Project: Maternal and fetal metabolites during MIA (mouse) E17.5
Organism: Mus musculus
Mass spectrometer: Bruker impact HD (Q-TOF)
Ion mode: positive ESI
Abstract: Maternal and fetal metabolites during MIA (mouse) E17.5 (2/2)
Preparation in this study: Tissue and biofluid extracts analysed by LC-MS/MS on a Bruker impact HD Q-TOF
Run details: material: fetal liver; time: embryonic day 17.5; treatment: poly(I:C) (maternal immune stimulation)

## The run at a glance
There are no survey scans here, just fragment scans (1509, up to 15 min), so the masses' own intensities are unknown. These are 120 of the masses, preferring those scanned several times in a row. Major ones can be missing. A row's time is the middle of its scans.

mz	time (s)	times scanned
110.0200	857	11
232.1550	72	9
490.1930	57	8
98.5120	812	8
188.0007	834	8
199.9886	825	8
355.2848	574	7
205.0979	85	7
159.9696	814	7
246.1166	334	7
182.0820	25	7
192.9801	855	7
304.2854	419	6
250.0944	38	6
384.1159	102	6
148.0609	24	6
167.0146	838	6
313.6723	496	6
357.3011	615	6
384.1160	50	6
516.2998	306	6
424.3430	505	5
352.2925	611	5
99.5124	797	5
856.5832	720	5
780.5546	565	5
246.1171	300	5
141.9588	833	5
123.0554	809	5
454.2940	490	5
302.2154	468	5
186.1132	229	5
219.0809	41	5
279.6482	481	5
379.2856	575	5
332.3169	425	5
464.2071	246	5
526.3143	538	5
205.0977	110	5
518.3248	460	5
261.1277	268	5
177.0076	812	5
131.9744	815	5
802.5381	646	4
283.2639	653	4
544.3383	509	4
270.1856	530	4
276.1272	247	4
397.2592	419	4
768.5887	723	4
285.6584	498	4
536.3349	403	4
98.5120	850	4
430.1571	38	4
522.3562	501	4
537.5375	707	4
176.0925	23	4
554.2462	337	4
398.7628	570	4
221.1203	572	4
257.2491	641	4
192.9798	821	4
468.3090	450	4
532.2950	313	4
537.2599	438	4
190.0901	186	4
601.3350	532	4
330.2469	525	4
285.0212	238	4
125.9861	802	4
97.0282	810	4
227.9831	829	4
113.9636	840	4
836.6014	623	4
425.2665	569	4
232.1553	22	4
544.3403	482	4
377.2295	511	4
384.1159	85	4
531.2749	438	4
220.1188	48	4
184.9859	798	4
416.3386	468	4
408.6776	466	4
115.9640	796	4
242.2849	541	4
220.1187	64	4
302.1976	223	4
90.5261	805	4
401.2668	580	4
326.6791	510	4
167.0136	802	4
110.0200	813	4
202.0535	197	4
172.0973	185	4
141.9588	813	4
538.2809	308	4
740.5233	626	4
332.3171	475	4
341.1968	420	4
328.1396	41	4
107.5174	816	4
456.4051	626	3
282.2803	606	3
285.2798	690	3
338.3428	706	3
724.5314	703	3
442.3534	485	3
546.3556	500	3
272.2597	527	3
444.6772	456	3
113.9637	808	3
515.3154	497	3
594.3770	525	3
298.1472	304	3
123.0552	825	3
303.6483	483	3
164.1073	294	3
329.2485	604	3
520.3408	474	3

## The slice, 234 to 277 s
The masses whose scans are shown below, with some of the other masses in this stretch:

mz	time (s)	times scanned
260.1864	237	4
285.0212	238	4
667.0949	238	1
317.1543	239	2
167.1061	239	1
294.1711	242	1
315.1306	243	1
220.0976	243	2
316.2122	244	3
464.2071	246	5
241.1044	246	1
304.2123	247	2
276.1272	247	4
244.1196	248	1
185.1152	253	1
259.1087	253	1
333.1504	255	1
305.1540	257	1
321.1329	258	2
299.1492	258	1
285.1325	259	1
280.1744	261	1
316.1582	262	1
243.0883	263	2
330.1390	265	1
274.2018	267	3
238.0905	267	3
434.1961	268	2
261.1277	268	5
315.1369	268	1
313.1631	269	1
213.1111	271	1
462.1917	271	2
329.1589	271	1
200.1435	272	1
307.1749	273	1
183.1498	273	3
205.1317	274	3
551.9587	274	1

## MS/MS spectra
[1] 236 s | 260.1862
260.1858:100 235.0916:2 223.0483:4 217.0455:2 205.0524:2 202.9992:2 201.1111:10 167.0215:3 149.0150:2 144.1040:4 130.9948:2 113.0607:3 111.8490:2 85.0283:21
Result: Ion formula C13H26NO4+; adduct and structure open. Likely class: Fatty Acyls.
Peak formulas, by exact mass: m/z 85.0283 C4H5O2+ (C9H21NO2 lost); m/z 113.0607 C6H9O2+ (C7H17NO2 lost); m/z 201.1111 C10H17O4+ (C3H9N lost); m/z 260.1858 precursor

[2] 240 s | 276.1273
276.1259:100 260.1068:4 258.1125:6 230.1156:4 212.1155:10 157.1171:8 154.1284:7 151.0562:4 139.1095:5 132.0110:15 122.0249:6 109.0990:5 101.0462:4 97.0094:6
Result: Ion formula C12H22NO4S+; adduct and structure open. This scan alone may not settle the call.

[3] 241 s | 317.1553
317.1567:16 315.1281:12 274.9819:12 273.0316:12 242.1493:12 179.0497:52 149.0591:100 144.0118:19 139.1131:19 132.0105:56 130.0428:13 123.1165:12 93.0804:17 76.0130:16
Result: Low-mass fragments fit 123.1165 C9H15+. No confident formula. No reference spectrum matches.

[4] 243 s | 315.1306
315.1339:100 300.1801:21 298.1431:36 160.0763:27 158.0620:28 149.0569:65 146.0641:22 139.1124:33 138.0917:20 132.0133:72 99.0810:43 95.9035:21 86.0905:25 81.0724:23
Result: No confident formula. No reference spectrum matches.

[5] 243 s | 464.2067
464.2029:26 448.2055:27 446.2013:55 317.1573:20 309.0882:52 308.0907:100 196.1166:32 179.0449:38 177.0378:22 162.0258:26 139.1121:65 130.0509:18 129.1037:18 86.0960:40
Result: Tentatively 4-hydroxynonenal glutathione, CCCCCC(O)C(CC=O)SCC(NC(=O)CCC(N)C(=O)O)C(=O)NCC(=O)O or a related isomer (C19H33N3O8S, [M+H]+).
Peak formulas, by exact mass: m/z 86.0960 C5H12N+; m/z 130.0509 C5H8NO3+; m/z 139.1121 C9H15O+; m/z 177.0378 C10H9OS+; m/z 179.0449 C8H7N2O3+; m/z 308.0907 C10H18N3O6S+ (C9H16O2 lost); m/z 317.1573 C15H25O7+ (C4H9N3OS lost); m/z 464.2029 precursor

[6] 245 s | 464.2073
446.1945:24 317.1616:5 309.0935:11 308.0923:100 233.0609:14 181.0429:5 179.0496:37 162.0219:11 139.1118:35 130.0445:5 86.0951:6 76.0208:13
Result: Likely 4-hydroxynonenal glutathione, CCCCCC(O)C(CC=O)SCC(NC(=O)CCC(N)C(=O)O)C(=O)NCC(=O)O or a close isomer (C19H33N3O8S, [M+H]+). Likely class: Carboxylic acids and derivatives.
Peak formulas, by exact mass: m/z 76.0208 C2H6NS+; m/z 86.0951 C5H12N+; m/z 139.1118 C9H15O+; m/z 162.0219 C5H8NO3S+; m/z 181.0429 C8H9N2OS+; m/z 446.1945 C19H32N3O7S+ (H2O lost)

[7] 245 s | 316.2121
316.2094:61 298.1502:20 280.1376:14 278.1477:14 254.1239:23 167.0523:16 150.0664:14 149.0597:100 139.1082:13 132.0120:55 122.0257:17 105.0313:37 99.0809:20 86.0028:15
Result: Tentative composition C16H30NO5+.

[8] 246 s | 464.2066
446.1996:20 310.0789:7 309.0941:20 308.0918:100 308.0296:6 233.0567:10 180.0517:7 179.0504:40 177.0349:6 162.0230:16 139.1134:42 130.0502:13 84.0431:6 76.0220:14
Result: Likely 4-hydroxynonenal glutathione, CCCCCC(O)C(CC=O)SCC(NC(=O)CCC(N)C(=O)O)C(=O)NCC(=O)O or a close isomer (C19H33N3O8S, [M+H]+). Likely class: Carboxylic acids and derivatives.
Peak formulas, by exact mass: m/z 76.0220 C2H6NS+; m/z 84.0431 C4H6NO+; m/z 130.0502 C5H8NO3+; m/z 162.0230 C5H8NO3S+; m/z 179.0504 C13H7O+; m/z 233.0567 C11H9N2O4+; m/z 308.0918 C10H18N3O6S+ (C9H16O2 lost)

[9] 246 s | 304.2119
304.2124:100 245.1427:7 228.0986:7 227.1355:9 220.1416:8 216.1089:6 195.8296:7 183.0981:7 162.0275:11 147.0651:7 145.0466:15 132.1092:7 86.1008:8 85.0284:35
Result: Tentative composition C15H30NO5+. This scan alone may not settle the call.

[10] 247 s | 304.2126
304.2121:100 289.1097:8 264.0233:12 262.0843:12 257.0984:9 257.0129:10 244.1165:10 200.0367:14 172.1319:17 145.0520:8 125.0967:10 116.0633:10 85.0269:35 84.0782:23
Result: Tentative composition C15H30NO5+. This scan alone may not settle the call.

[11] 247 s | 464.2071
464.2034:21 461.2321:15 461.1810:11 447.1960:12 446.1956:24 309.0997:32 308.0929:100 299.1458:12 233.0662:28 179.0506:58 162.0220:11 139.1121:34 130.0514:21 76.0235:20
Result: Tentatively 4-hydroxynonenal glutathione, CCCCCC(O)C(CC=O)SCC(NC(=O)CCC(N)C(=O)O)C(=O)NCC(=O)O or a related isomer (C19H33N3O8S, [M+H]+).
Peak formulas, by exact mass: m/z 139.1121 C9H15O+; m/z 162.0220 C5H8NO3S+; m/z 233.0662 C9H13O7+; m/z 299.1458 C10H23N2O8+ (C9H11NS lost); m/z 309.0997 C12H21O7S+ (C7H13N3O lost); m/z 446.1956 C19H32N3O7S+ (H2O lost); m/z 464.2034 precursor
Ranked candidates for C19H33N3O8S [M+H]+: 45% 4-hydroxynonenal glutathione, CCCCCC(O)C(CC=O)SCC(NC(=O)CCC(N)C(=O)O)C(=O)NCC(=O)O; 10% GSHNA, CCCCCC1OC(O)CC1SCC(NC(=O)CCC(N)C(=O)O)C(=O)NCC(=O)O; 45% something else

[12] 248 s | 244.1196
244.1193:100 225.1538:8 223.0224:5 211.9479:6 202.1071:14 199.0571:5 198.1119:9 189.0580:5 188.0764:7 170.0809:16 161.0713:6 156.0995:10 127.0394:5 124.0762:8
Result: No confident formula. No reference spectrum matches.

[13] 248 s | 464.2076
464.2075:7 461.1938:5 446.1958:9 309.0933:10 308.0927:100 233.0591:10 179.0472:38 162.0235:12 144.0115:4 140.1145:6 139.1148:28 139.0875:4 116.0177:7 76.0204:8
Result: Likely 4-hydroxynonenal glutathione, CCCCCC(O)C(CC=O)SCC(NC(=O)CCC(N)C(=O)O)C(=O)NCC(=O)O or a close isomer (C19H33N3O8S, [M+H]+). Likely class: Carboxylic acids and derivatives.
Peak formulas, by exact mass: m/z 76.0204 C2H6NS+; m/z 116.0177 C4H6NOS+; m/z 139.0875 C7H11N2O+; m/z 144.0115 C5H6NO2S+; m/z 179.0472 C5H11N2O3S+; m/z 446.1958 C19H32N3O7S+ (H2O lost); m/z 464.2075 precursor

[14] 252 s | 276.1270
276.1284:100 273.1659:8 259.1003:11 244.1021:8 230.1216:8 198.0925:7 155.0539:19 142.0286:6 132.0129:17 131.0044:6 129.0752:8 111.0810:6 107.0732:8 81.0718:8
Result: Mass differences fit NH3 to 259.1003, CH4O to 244.1021, CH2O2 to 230.1216. No confident formula. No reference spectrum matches.

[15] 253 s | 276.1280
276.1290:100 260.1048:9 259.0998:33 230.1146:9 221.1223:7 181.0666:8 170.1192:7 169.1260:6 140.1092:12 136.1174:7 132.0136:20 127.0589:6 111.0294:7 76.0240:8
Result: Mass differences fit NH3 to 259.0998. No confident formula. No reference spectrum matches.

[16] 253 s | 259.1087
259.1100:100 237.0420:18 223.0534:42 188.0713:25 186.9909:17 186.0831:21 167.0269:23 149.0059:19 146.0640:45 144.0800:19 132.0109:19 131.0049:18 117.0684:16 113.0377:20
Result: No confident formula. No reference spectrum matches.

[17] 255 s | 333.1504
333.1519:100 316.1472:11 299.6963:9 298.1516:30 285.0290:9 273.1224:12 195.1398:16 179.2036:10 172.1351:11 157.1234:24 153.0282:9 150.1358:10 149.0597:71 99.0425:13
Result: Low-mass fragments fit 157.1234 C9H17O2+. No confident formula. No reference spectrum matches.

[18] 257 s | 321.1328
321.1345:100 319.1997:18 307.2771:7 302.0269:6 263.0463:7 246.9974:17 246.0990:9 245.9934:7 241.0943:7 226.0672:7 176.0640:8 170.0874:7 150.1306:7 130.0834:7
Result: Mass differences fit C2H5NO2 to 246.0990. No confident formula. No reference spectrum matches.

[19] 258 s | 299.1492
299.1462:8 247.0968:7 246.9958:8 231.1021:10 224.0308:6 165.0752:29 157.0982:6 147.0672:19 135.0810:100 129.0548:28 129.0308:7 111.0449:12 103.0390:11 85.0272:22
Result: Tentative composition C15H23O6+.
Peak formulas, by exact mass: m/z 85.0272 C4H5O2+; m/z 103.0390 C4H7O3+ (C11H16O3 lost); m/z 111.0449 C6H7O2+ (C9H16O4 lost); m/z 129.0548 C6H9O3+ (C9H14O3 lost); m/z 135.0810 C9H11O+ (C6H12O5 lost); m/z 165.0752 C6H13O5+ (C9H10O lost); m/z 231.1021 C14H15O3+; m/z 247.0968 C14H15O4+; m/z 299.1462 precursor
Ranked candidates for C15H22O6 [M+H]+: 10% Cc1ccc(C2OC(CO)C(O)C(C(O)CO)O2)cc1C; 4% 2-[2-(4-methoxyphenyl)ethoxy]-6-methyloxane-3,4,5-triol, COc1ccc(CCOC2OC(C)C(O)C(O)C2O)cc1; 86% something else

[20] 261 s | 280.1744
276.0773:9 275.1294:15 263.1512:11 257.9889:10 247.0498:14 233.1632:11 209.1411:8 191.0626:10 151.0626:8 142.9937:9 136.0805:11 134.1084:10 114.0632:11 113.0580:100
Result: Tentative composition C12H26NO6+. This scan alone may not settle the call. Much of the strong signal is not assigned to this ion.

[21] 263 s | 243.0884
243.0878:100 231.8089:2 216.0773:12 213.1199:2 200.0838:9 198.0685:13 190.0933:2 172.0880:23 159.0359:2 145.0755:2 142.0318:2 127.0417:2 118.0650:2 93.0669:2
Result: [M+H]+ of C12H10N4O2, probably lumichrome, Cc1cc2nc3[nH]c(=O)[nH]c(=O)c3nc2cc1C. Likely class: Pteridines and derivatives.
Peak formulas, by exact mass: m/z 118.0650 C8H8N+ (C4H3N3O2 lost); m/z 145.0755 C9H9N2+ (C3H2N2O2 lost); m/z 172.0880 C10H10N3+ (C2HNO2 lost); m/z 216.0773 C11H10N3O2+ (HCN lost); m/z 243.0878 precursor
Ranked candidates for C12H10N4O2 [M+H]+: 80% lumichrome, Cc1cc2nc3[nH]c(=O)[nH]c(=O)c3nc2cc1C; 20% something else

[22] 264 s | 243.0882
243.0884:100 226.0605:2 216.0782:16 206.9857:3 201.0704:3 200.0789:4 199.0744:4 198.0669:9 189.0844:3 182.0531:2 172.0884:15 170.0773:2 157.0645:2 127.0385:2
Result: Tentatively lumichrome, Cc1cc2nc3[nH]c(=O)[nH]c(=O)c3nc2cc1C (C12H10N4O2, [M+H]+).

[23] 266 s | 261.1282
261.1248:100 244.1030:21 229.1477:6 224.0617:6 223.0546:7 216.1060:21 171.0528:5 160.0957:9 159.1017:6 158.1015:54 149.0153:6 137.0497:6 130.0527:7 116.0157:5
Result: Tentative composition C11H21N2O3S+. This scan alone may not settle the call.

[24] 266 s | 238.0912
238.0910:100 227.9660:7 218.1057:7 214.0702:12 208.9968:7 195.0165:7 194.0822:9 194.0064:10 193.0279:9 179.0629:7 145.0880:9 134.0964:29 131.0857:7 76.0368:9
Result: Mass differences fit C6H10O5 to 76.0368. Low-mass fragments fit 134.0964 C9H12N+, 131.0857 C10H11+. No confident formula. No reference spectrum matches.

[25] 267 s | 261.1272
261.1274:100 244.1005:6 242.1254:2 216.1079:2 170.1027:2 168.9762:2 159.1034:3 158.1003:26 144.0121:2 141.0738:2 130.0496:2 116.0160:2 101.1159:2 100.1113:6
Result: Ion C11H21N2O3S+, likely [M+H]+ of C11H20N2O3S; structure open.
Peak formulas, by exact mass: m/z 100.1113 C6H14N+ (C5H7NO3S lost); m/z 116.0160 C4H6NOS+ (C7H15NO2 lost); m/z 130.0496 C5H8NO3+ (C6H13NS lost); m/z 141.0738 C8H13S+ (C3H8N2O3 lost); m/z 144.0121 C5H6NO2S+ (C6H15NO lost); m/z 158.1003 C8H16NS+ (C3H5NO3 lost); m/z 244.1005 C11H18NO3S+ (NH3 lost); m/z 261.1274 precursor

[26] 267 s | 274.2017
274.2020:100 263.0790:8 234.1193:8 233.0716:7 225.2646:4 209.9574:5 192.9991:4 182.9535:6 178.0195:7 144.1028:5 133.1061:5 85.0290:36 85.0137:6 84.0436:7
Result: Tentative composition C14H28NO4+.

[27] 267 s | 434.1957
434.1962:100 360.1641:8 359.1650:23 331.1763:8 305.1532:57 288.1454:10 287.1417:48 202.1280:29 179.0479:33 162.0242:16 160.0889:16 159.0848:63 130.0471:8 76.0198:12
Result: Ion C18H32N3O7S+, likely [M+H]+ of C18H31N3O7S; structure open. Likely class: Carboxylic acids and derivatives.
Peak formulas, by exact mass: m/z 159.0848 C8H15OS+; m/z 287.1417 C13H23N2O3S+ (C5H9NO4 lost); m/z 305.1532 C13H25N2O4S+ (C5H7NO3 lost); m/z 331.1763 C16H27O7+ (C2H5N3S lost); m/z 359.1650 C16H27N2O5S+ (C2H5NO2 lost); m/z 434.1962 precursor
Ranked candidates for C18H31N3O7S [M+H]+: 19% CCCCCC(=O)CCSCC(NC(=O)CCC(N)C(=O)O)C(=O)NCC(=O)O (in silico); 81% something else

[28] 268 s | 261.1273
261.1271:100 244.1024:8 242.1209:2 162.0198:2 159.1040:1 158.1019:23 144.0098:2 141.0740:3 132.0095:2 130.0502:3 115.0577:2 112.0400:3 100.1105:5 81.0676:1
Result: Tentative composition C11H21N2O3S+.

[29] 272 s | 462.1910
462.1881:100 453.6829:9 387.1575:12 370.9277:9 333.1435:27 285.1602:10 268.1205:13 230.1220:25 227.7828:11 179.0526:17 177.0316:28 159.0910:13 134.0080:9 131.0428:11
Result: Ion C19H32N3O8S+, likely [M+H]+ of C19H31N3O8S; structure open. Likely class: Carboxylic acids and derivatives. This scan alone may not settle the call.
Peak formulas, by exact mass: m/z 134.0080 C3H4NO5+; m/z 159.0910 C10H11N2+; m/z 177.0316 C5H9N2O3S+; m/z 179.0526 C10H11OS+; m/z 230.1220 C11H20NO2S+; m/z 268.1205 C10H22NO5S+ (C9H10N2O3 lost); m/z 285.1602 C17H21N2O2+; m/z 333.1435 C17H21N2O5+; m/z 387.1575 C17H27N2O6S+ (C2H5NO2 lost); m/z 462.1881 precursor

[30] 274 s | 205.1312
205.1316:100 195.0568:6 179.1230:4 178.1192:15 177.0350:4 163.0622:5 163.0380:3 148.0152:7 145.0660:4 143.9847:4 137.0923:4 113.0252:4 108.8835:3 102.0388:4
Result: Ion formula C10H18N2NaO+; adduct and structure open. This ion alone may not settle the call.

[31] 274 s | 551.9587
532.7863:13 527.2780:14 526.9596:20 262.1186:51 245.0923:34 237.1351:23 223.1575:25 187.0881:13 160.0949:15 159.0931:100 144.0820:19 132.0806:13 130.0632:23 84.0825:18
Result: Low-mass fragments fit 144.0820 C10H10N+, 132.0806 C9H10N+. No confident formula. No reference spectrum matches.

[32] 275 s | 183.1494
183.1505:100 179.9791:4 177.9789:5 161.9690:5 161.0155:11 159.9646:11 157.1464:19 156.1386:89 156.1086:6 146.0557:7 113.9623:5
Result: Ion C10H19N2O+, likely [M+H]+ of C10H18N2O; structure open.
Peak formulas, by exact mass: m/z 156.1386 C9H18NO+ (HCN lost); m/z 183.1505 precursor

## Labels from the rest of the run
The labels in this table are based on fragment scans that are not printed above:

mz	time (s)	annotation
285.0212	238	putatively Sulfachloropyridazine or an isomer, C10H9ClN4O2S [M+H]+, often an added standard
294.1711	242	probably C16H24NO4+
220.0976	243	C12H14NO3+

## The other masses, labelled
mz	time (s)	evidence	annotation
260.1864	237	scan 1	C13H26NO4+
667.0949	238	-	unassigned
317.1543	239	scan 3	unassigned
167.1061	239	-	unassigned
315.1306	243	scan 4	unassigned
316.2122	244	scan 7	tentatively C16H30NO5+
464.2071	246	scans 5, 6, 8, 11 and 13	likely 4-hydroxynonenal glutathione or an isomer, C19H33N3O8S [M+H]+
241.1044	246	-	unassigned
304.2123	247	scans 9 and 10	tentatively C15H30NO5+
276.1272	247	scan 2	probably C12H22NO4S+
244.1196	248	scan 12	unassigned
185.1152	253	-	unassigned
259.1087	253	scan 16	unassigned
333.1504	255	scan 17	unassigned
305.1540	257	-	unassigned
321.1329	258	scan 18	unassigned
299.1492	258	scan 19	tentatively C15H23O6+
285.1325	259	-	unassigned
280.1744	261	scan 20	tentatively C12H26NO6+ (the spectrum may be mixed)
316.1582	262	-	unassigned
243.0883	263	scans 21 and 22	likely lumichrome, C12H10N4O2 [M+H]+
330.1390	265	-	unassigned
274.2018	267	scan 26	tentatively C14H28NO4+
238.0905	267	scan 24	unassigned
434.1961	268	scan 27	probably C18H31N3O7S [M+H]+
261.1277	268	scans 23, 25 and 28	probably C11H20N2O3S [M+H]+
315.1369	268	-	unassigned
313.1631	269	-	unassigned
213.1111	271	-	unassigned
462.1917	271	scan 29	probably C19H31N3O8S [M+H]+
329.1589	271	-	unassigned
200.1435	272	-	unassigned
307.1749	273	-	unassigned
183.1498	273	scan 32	probably C10H18N2O [M+H]+
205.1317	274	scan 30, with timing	probably [M+Na]+ of the molecule that gives 183.1498 (C10H18N2O)
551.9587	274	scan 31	unassigned

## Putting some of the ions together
- At 273 s, 2 masses probably come from one molecule, C10H18N2O: 183.1498 [M+H]+ and 205.1317 [M+Na]+.